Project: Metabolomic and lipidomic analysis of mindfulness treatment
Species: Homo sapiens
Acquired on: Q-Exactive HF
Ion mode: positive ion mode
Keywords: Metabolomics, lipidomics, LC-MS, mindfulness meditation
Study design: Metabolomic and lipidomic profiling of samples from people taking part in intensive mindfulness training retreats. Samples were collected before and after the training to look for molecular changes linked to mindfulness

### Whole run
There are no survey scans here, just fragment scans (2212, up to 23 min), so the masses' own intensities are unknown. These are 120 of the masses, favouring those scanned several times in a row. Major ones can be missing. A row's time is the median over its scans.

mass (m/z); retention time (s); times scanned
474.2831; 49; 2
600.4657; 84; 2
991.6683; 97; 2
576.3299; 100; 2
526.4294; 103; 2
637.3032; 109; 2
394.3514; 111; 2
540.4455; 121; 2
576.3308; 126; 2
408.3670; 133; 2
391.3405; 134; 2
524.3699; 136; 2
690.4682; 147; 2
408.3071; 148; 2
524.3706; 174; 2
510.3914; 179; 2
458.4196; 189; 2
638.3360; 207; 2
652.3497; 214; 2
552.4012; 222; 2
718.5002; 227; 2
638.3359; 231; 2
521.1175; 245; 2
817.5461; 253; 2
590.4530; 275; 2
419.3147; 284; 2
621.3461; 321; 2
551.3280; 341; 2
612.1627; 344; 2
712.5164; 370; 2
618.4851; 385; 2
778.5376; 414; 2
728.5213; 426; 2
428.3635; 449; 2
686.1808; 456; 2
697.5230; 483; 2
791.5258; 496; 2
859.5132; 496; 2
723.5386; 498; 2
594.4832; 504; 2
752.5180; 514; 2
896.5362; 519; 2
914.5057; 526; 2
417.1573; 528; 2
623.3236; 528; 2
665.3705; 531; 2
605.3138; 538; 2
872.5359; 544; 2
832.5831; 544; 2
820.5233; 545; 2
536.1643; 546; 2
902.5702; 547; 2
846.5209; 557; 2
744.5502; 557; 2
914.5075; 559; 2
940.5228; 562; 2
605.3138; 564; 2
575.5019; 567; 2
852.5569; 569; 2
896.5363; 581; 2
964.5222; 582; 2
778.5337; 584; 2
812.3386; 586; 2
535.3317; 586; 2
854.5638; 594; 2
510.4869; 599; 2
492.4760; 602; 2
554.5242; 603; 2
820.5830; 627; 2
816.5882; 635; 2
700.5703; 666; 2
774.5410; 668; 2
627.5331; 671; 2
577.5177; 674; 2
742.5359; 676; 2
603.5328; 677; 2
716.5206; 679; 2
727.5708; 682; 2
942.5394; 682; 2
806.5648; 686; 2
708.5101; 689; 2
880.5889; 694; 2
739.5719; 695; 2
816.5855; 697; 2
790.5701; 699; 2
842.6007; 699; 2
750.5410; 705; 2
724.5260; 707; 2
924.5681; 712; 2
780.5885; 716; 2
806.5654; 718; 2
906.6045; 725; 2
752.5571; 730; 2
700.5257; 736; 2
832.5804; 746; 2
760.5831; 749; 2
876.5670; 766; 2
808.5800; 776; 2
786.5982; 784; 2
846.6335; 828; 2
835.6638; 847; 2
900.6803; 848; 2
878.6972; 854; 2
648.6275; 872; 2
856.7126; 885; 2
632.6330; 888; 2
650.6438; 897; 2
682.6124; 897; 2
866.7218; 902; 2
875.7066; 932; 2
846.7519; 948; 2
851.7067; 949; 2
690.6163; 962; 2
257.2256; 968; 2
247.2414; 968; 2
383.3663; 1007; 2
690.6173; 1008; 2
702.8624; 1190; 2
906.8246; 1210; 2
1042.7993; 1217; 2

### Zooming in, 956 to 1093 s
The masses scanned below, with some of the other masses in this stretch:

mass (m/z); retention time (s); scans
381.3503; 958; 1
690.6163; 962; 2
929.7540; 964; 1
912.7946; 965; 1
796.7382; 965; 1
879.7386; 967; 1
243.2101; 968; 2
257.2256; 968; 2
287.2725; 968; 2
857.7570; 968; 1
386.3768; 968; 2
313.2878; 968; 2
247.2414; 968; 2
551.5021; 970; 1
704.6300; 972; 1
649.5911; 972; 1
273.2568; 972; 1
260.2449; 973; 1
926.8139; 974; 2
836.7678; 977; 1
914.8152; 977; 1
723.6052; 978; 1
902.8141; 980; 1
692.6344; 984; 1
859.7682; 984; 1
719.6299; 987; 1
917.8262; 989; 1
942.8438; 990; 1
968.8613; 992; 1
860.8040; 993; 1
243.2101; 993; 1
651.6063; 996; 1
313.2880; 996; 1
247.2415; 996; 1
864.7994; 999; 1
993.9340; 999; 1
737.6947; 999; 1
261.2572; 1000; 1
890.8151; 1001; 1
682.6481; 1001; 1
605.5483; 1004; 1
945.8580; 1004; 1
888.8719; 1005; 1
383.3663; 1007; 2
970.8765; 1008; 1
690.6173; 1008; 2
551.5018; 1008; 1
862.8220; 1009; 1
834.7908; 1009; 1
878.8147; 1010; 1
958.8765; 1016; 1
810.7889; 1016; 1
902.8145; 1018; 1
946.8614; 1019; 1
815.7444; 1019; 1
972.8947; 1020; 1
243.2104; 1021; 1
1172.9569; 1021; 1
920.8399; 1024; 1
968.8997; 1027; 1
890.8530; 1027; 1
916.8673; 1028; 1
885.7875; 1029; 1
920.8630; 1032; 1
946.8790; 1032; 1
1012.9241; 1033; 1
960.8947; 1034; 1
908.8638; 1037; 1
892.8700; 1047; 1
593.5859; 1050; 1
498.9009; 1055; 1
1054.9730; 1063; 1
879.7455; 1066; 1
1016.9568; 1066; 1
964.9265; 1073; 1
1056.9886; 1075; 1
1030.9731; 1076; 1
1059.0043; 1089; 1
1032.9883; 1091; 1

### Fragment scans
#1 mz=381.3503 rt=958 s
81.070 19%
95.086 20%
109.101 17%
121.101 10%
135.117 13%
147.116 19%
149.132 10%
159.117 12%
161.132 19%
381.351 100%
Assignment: Composition C28H45+; not identified further. Likely class: Steroids and steroid derivatives.
Peak assignments:
  81.070 C6H9+
  95.086 C7H11+
  109.101 C8H13+
  121.101 C9H13+
  135.117 C10H15+
  147.116 C11H15+
  149.132 C11H17+
  159.117 C12H15+
  161.132 C12H17+
  381.351 C28H45+ precursor

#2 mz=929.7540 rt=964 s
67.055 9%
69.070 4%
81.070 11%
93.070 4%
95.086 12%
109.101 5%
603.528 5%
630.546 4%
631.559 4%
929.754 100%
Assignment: Ion formula probably C59H102NaO6+.
Peak assignments:
  67.055 C5H7+
  69.070 C5H9+
  81.070 C6H9+
  93.070 C7H9+
  95.086 C7H11+
  109.101 C8H13+
  929.754 C59H102NaO6+ precursor

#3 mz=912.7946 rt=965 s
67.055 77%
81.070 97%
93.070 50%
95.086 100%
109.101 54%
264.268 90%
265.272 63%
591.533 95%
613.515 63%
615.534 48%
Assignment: Composition C58H106NO6+; not identified further.
Peak assignments:
  67.055 C5H7+
  81.070 C6H9+
  93.070 C7H9+
  95.086 C7H11+
  109.101 C8H13+
  264.268 C18H34N+
  591.533 C38H71O4+
  615.534 C40H71O4+

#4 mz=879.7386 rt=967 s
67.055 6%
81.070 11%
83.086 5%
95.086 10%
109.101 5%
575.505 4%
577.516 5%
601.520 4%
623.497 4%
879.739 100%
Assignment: Likely formula C55H100O6 ([M+Na]+, ion C55H100NaO6+). Likely class: Glycerolipids.
Peak assignments:
  67.055 C5H7+
  81.070 C6H9+
  83.086 C6H11+
  95.086 C7H11+
  109.101 C8H13+
  575.505 C37H67O4+
  577.516 C35H70NaO4+
  879.739 C55H100NaO6+ precursor

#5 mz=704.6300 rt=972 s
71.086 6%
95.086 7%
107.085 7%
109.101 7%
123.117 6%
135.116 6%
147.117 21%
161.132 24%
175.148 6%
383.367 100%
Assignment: Likely formula C48H78O2 ([M+NH4]+, ion C48H82NO2+). Likely class: Steroids and steroid derivatives.
Peak assignments:
  71.086 C5H11+
  95.086 C7H11+
  107.085 C8H11+
  109.101 C8H13+
  123.117 C9H15+
  135.116 C10H15+
  147.117 C11H15+
  161.132 C12H17+
  175.148 C13H19+
  383.367 C28H47+
Ranked candidates for C48H78O2 [M+NH4]+:
  CCCCCC=CCC=CCC=CCCCCCCC(=O)OC1CCC2(C)C(=CCC3C2CCC2(C)C(C(C)C=CC(C)C(C)C)CCC32)C1 (0.50)
  CCC=CCC=CCC=CCC=CCCCCCC(=O)OC1CCC2(C)C(=CCC3C2CCC2(C)C(C(C)CCC(CC)C(C)C)CCC32)C1 (0.06)
  something else (0.44)

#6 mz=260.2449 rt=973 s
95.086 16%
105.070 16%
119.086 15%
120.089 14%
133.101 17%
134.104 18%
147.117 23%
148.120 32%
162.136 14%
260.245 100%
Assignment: Not annotated.

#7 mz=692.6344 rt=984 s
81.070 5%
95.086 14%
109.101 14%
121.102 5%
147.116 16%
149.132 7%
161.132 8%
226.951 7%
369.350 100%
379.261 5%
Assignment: Lipid: CE 20:3 (C47H78O2, [M+NH4]+).
Peak assignments:
  81.070 C6H9+
  95.086 C7H11+
  109.101 C8H13+
  121.102 C9H13+
  147.116 C11H15+
  149.132 C11H17+
  161.132 C12H17+
  369.350 C27H45+

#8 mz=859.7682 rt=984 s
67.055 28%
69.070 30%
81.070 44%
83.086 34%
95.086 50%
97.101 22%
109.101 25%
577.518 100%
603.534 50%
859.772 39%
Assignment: Likely formula C55H102O6 ([M+H]+, ion C55H103O6+). Likely class: Glycerolipids.
Peak assignments:
  67.055 C5H7+
  69.070 C5H9+
  81.070 C6H9+
  83.086 C6H11+
  95.086 C7H11+
  97.101 C7H13+
  109.101 C8H13+
  577.518 C37H69O4+
  603.534 C39H71O4+
  859.772 C55H103O6+ precursor

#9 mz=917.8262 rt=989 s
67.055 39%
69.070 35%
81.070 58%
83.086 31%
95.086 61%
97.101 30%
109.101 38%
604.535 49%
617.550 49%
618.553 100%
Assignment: Composition C57H109N2O6+; not identified further. This ion alone may not settle the call.
Peak assignments:
  67.055 C5H7+
  69.070 C5H9+
  81.070 C6H9+
  83.086 C6H11+
  95.086 C7H11+
  97.101 C7H13+
  109.101 C8H13+

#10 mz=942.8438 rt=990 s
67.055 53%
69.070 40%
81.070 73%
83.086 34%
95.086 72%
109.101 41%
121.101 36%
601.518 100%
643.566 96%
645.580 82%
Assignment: [M+NH4]+ of TG 57:4, C60H108O6 (rule-based lipid annotation). Sum composition; the individual chains are not resolved.
Peak assignments:
  67.055 C5H7+
  69.070 C5H9+
  81.070 C6H9+
  83.086 C6H11+
  95.086 C7H11+
  109.101 C8H13+
  121.101 C9H13+
  601.518 C39H69O4+
  643.566 C42H75O4+
  645.580 C42H77O4+

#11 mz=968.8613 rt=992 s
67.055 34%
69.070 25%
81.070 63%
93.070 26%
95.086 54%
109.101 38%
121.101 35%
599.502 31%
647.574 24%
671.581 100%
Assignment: [M+NH4]+ of TG 59:5, C62H110O6 (rule-based lipid annotation). Only the total of carbons and double bonds is known.
Peak assignments:
  67.055 C5H7+
  69.070 C5H9+
  81.070 C6H9+
  93.070 C7H9+
  95.086 C7H11+
  109.101 C8H13+
  121.101 C9H13+
  599.502 C39H67O4+

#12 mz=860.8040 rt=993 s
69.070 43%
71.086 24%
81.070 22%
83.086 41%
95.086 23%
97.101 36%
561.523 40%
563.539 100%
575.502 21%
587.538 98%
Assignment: Likely formula C55H102O5 ([M+NH4]+, ion C55H106NO5+).
Peak assignments:
  69.070 C5H9+
  71.086 C5H11+
  81.070 C6H9+
  83.086 C6H11+
  95.086 C7H11+
  97.101 C7H13+
  561.523 C37H69O3+
  563.539 C37H71O3+
  575.502 C37H67O4+
  587.538 C39H71O3+

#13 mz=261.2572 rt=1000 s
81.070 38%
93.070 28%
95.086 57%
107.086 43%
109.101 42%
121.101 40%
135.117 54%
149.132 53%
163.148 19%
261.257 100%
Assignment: Composition C19H33+; not identified further.
Peak assignments:
  81.070 C6H9+
  93.070 C7H9+
  95.086 C7H11+
  107.086 C8H11+
  109.101 C8H13+
  121.101 C9H13+
  135.117 C10H15+
  149.132 C11H17+
  163.148 C12H19+ (loss of C7H14)
  261.257 C19H33+ precursor

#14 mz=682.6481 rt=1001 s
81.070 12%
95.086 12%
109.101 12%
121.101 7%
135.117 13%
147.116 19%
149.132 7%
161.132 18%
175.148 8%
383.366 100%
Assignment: [M+NH4]+ of C46H80O2: SE 28:1/18:1, CCCCCCCCC=CCCCCCCCC(=O)OC1CCC2(C)C(=CCC3C2CCC2(C)C(C(C)CCC(C)C(C)C)CCC32)C1, or an isomer much like it. Likely class: Steroids and steroid derivatives.
Peak assignments:
  81.070 C6H9+
  95.086 C7H11+
  109.101 C8H13+
  121.101 C9H13+
  135.117 C10H15+
  147.116 C11H15+
  149.132 C11H17+
  161.132 C12H17+
  175.148 C13H19+
  383.366 C28H47+
Ranked candidates for C46H80O2 [M+NH4]+:
  SE 28:1/18:1, CCCCCCCCC=CCCCCCCCC(=O)OC1CCC2(C)C(=CCC3C2CCC2(C)C(C(C)CCC(C)C(C)C)CCC32)C1 (0.12)
  CCCCCCCCCC=CCCCCCC(=O)OC1CCC2(C)C(=CCC3C2CCC2(C)C(C(C)CCC(CC)C(C)C)CCC32)C1 (0.04)
  something else (0.84)

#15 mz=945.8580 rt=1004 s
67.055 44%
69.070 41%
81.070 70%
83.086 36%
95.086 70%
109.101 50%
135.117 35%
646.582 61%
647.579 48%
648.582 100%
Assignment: Composition C59H113N2O6+; not identified further. This ion alone may not settle the call.
Peak assignments:
  67.055 C5H7+
  69.070 C5H9+
  81.070 C6H9+
  83.086 C6H11+
  95.086 C7H11+
  109.101 C8H13+
  135.117 C10H15+
  648.582 C40H76N2O4+•

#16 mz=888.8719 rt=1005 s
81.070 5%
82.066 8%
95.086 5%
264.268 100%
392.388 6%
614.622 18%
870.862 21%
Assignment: Likely formula C58H113NO4 ([M+H]+, ion C58H114NO4+). Likely class: Fatty Acyls.
Peak assignments:
  81.070 C6H9+
  82.066 C5H8N+
  95.086 C7H11+
  264.268 C18H34N+
  392.388 C26H50NO+
  614.622 C42H80NO+
  870.862 C58H112NO3+ (loss of H2O)
Ranked candidates for C58H113NO4 [M+H]+:
  CCCCCCCCCCCCCC=CC(O)C(COC(=O)CCCCCCCCCCCCCCC)NC(=O)CCCCCCCCCCCCCCCCCCCCCCC (in silico) (0.20)
  something else (0.80)

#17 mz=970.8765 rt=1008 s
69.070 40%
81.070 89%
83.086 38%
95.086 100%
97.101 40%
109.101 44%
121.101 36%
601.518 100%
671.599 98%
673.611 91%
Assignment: Level 3: TG 59:4 | C62H112O6 | [M+NH4]+.
Peak assignments:
  69.070 C5H9+
  81.070 C6H9+
  83.086 C6H11+
  95.086 C7H11+
  97.101 C7H13+
  109.101 C8H13+
  121.101 C9H13+
  601.518 C39H69O4+
  671.599 C44H79O4+
  673.611 C44H81O4+

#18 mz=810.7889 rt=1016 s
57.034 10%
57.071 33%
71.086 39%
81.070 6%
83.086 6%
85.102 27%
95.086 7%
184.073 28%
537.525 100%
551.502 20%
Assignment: C51H100O5, [M+NH4]+: TG O-48:0 or an isomer (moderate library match).
Peak assignments:
  71.086 C5H11+
  81.070 C6H9+
  85.102 C6H13+
  537.525 C35H69O3+

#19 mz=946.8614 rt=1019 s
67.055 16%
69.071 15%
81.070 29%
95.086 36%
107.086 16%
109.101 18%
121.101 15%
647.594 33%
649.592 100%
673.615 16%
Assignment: Fragments with one fitting formula: 121.101 C9H13+, 109.101 C8H13+, 107.086 C8H11+, 95.086 C7H11+, 81.070 C6H9+, 69.071 C5H9+, 67.055 C5H7+.

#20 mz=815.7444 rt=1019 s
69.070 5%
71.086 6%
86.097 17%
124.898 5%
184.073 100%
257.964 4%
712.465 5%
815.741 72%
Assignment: Comes out with scan 18, and together they fit one molecule, C51H100O5, as [M+NH4]+ there and [M+Na]+ here. Without that clue: Fragments with one fitting formula: 86.097 C5H12N+, 71.086 C5H11+.

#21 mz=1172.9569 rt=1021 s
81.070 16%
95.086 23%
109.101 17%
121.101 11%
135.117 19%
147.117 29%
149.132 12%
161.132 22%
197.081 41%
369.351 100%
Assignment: Fragments with one fitting formula: 161.132 C12H17+, 149.132 C11H17+, 147.117 C11H15+, 135.117 C10H15+, 121.101 C9H13+, 109.101 C8H13+, 95.086 C7H11+, 81.070 C6H9+.

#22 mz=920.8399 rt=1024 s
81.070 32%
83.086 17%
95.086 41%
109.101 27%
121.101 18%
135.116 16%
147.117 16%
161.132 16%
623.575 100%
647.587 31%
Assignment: Fragments with one fitting formula: 161.132 C12H17+, 147.117 C11H15+, 135.116 C10H15+, 121.101 C9H13+, 109.101 C8H13+, 95.086 C7H11+, 83.086 C6H11+, 81.070 C6H9+.

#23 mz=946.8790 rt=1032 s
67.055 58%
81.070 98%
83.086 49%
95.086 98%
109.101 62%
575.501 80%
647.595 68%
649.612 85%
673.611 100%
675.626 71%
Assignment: Lipid: TG 57:2 (C60H112O6, [M+NH4]+).
Peak assignments:
  67.055 C5H7+
  81.070 C6H9+
  83.086 C6H11+
  95.086 C7H11+
  109.101 C8H13+
  575.501 C37H67O4+
  647.595 C42H79O4+
  649.612 C42H81O4+
  673.611 C44H81O4+

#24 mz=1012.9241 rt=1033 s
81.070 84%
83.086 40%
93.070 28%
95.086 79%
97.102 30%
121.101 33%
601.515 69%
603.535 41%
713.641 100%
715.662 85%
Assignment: Composition C65H122NO6+; not identified further. Likely class: Glycerolipids.
Peak assignments:
  81.070 C6H9+
  83.086 C6H11+
  93.070 C7H9+
  95.086 C7H11+
  97.102 C7H13+
  121.101 C9H13+
  603.535 C39H71O4+
  715.662 C47H87O4+

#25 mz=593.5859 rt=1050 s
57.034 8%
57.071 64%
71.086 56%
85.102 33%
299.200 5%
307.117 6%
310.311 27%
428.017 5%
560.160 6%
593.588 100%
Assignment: Candidate ion formulas, none certain: C39H77O3+ 0.83. Top candidate: [M+H]+ of C39H76O3. Assuming C39H77O3+: peaks explained: 85.102 C6H13+, 71.086 C5H11+, 57.071 C4H9+, 57.034 C3H5O+.

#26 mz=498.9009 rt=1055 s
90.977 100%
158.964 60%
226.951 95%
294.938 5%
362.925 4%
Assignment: Reads as salt cluster ion.

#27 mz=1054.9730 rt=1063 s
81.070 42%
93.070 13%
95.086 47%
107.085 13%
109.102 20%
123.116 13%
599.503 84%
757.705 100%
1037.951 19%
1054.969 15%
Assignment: Likely formula C68H124O6 ([M+NH4]+, ion C68H128NO6+).
Peak assignments:
  81.070 C6H9+
  93.070 C7H9+
  95.086 C7H11+
  107.085 C8H11+
  109.102 C8H13+
  123.116 C9H15+
  599.503 C39H67O4+
  757.705 C50H93O4+
  1037.951 C68H125O6+ (loss of NH3)
  1054.969 C68H128NO6+ precursor

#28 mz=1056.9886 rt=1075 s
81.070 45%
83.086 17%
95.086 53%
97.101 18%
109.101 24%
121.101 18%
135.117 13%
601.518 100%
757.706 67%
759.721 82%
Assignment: Fragments with one fitting formula: 135.117 C10H15+, 121.101 C9H13+, 109.101 C8H13+, 97.101 C7H13+, 95.086 C7H11+, 83.086 C6H11+, 81.070 C6H9+.

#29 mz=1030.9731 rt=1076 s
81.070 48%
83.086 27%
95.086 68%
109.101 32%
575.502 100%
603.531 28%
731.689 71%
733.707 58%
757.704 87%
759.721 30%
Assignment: Likely formula C66H124O6 ([M+NH4]+, ion C66H128NO6+).
Peak assignments:
  81.070 C6H9+
  83.086 C6H11+
  95.086 C7H11+
  109.101 C8H13+
  575.502 C37H67O4+
  731.689 C48H91O4+
  733.707 C48H93O4+
  757.704 C50H93O4+
  759.721 C50H95O4+

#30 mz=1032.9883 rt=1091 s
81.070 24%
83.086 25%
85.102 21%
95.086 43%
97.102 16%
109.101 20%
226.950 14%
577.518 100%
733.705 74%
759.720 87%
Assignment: Likely formula C66H126O6 ([M+NH4]+, ion C66H130NO6+).
Peak assignments:
  81.070 C6H9+
  83.086 C6H11+
  85.102 C6H13+
  95.086 C7H11+
  97.102 C7H13+
  109.101 C8H13+
  577.518 C37H69O4+
  733.705 C48H93O4+
  759.720 C50H95O4+

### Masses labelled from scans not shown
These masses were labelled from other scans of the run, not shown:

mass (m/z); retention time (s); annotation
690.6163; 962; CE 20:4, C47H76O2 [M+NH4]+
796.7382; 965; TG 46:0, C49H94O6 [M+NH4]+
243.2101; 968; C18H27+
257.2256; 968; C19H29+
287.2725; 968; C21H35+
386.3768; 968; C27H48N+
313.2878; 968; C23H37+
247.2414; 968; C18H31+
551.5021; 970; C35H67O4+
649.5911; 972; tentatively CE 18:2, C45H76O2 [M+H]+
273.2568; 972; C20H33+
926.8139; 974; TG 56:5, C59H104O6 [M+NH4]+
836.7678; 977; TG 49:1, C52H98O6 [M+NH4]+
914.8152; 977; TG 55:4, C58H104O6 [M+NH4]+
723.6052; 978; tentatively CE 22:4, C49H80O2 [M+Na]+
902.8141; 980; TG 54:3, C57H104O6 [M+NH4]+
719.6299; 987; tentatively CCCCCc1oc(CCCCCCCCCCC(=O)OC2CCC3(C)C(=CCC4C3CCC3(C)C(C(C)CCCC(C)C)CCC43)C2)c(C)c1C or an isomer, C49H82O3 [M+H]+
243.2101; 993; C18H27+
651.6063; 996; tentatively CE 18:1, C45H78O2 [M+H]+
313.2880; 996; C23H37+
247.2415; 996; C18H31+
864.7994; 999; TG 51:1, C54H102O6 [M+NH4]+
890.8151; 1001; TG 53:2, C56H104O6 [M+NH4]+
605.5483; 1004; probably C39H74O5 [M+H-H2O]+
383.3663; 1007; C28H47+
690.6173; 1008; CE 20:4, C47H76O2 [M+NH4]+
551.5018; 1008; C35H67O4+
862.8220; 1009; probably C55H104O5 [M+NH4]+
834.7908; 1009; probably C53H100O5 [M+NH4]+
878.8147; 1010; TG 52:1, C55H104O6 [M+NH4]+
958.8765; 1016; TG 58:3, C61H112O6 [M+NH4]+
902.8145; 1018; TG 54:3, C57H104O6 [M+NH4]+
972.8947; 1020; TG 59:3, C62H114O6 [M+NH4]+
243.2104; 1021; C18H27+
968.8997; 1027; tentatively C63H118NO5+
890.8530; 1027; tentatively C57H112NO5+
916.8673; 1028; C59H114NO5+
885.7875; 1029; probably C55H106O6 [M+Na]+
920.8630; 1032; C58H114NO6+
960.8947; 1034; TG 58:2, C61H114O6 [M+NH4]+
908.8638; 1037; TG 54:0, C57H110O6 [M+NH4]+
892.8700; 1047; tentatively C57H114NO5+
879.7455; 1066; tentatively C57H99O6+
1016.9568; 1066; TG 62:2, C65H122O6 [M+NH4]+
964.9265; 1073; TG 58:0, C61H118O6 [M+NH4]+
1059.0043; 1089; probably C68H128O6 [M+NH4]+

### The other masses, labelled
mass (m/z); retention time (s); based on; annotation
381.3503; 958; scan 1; C28H45+
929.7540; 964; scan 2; tentatively C59H102NaO6+
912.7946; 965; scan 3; C58H106NO6+
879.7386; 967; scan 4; probably C55H100O6 [M+Na]+
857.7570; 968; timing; probably [M+H]+ of the molecule that gives 879.7386 (C55H100O6)
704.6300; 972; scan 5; probably C48H78O2 [M+NH4]+
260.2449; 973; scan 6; unlabelled
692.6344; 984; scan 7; CE 20:3, C47H78O2 [M+NH4]+
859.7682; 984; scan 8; probably C55H102O6 [M+H]+
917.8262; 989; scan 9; probably C57H109N2O6+
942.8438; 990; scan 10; TG 57:4, C60H108O6 [M+NH4]+
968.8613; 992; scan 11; TG 59:5, C62H110O6 [M+NH4]+
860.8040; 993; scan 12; probably C55H102O5 [M+NH4]+
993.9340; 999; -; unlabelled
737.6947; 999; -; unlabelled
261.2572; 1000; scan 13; C19H33+
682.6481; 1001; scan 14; SE 28:1/18:1 or an isomer, C46H80O2 [M+NH4]+
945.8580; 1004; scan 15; probably C59H113N2O6+
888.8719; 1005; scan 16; probably C58H113NO4 [M+H]+
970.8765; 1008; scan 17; TG 59:4, C62H112O6 [M+NH4]+
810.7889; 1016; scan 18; tentatively TG O-48:0 or an isomer, C51H100O5 [M+NH4]+
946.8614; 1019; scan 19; unlabelled
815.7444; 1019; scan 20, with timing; probably [M+Na]+ of the molecule that gives 810.7889 (tentatively TG O-48:0 or an isomer)
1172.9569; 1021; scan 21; unlabelled
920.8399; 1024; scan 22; unlabelled
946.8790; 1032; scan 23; TG 57:2, C60H112O6 [M+NH4]+
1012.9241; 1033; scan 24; C65H122NO6+
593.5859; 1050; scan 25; unlabelled
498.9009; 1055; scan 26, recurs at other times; probably a salt cluster ion (perhaps background, or a peak's tail)
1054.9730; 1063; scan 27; probably C68H124O6 [M+NH4]+
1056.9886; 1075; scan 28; unlabelled
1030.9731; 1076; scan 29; probably C66H124O6 [M+NH4]+
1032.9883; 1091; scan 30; probably C66H126O6 [M+NH4]+

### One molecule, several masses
- At 967 s, 2 masses probably come from one molecule, C55H100O6: 879.7386 [M+Na]+ and 857.7570 [M+H]+.
- At 1016 s, 2 masses probably come from one molecule, tentatively TG O-48:0 or an isomer (C51H100O5): 810.7889 [M+NH4]+ and 815.7444 [M+Na]+.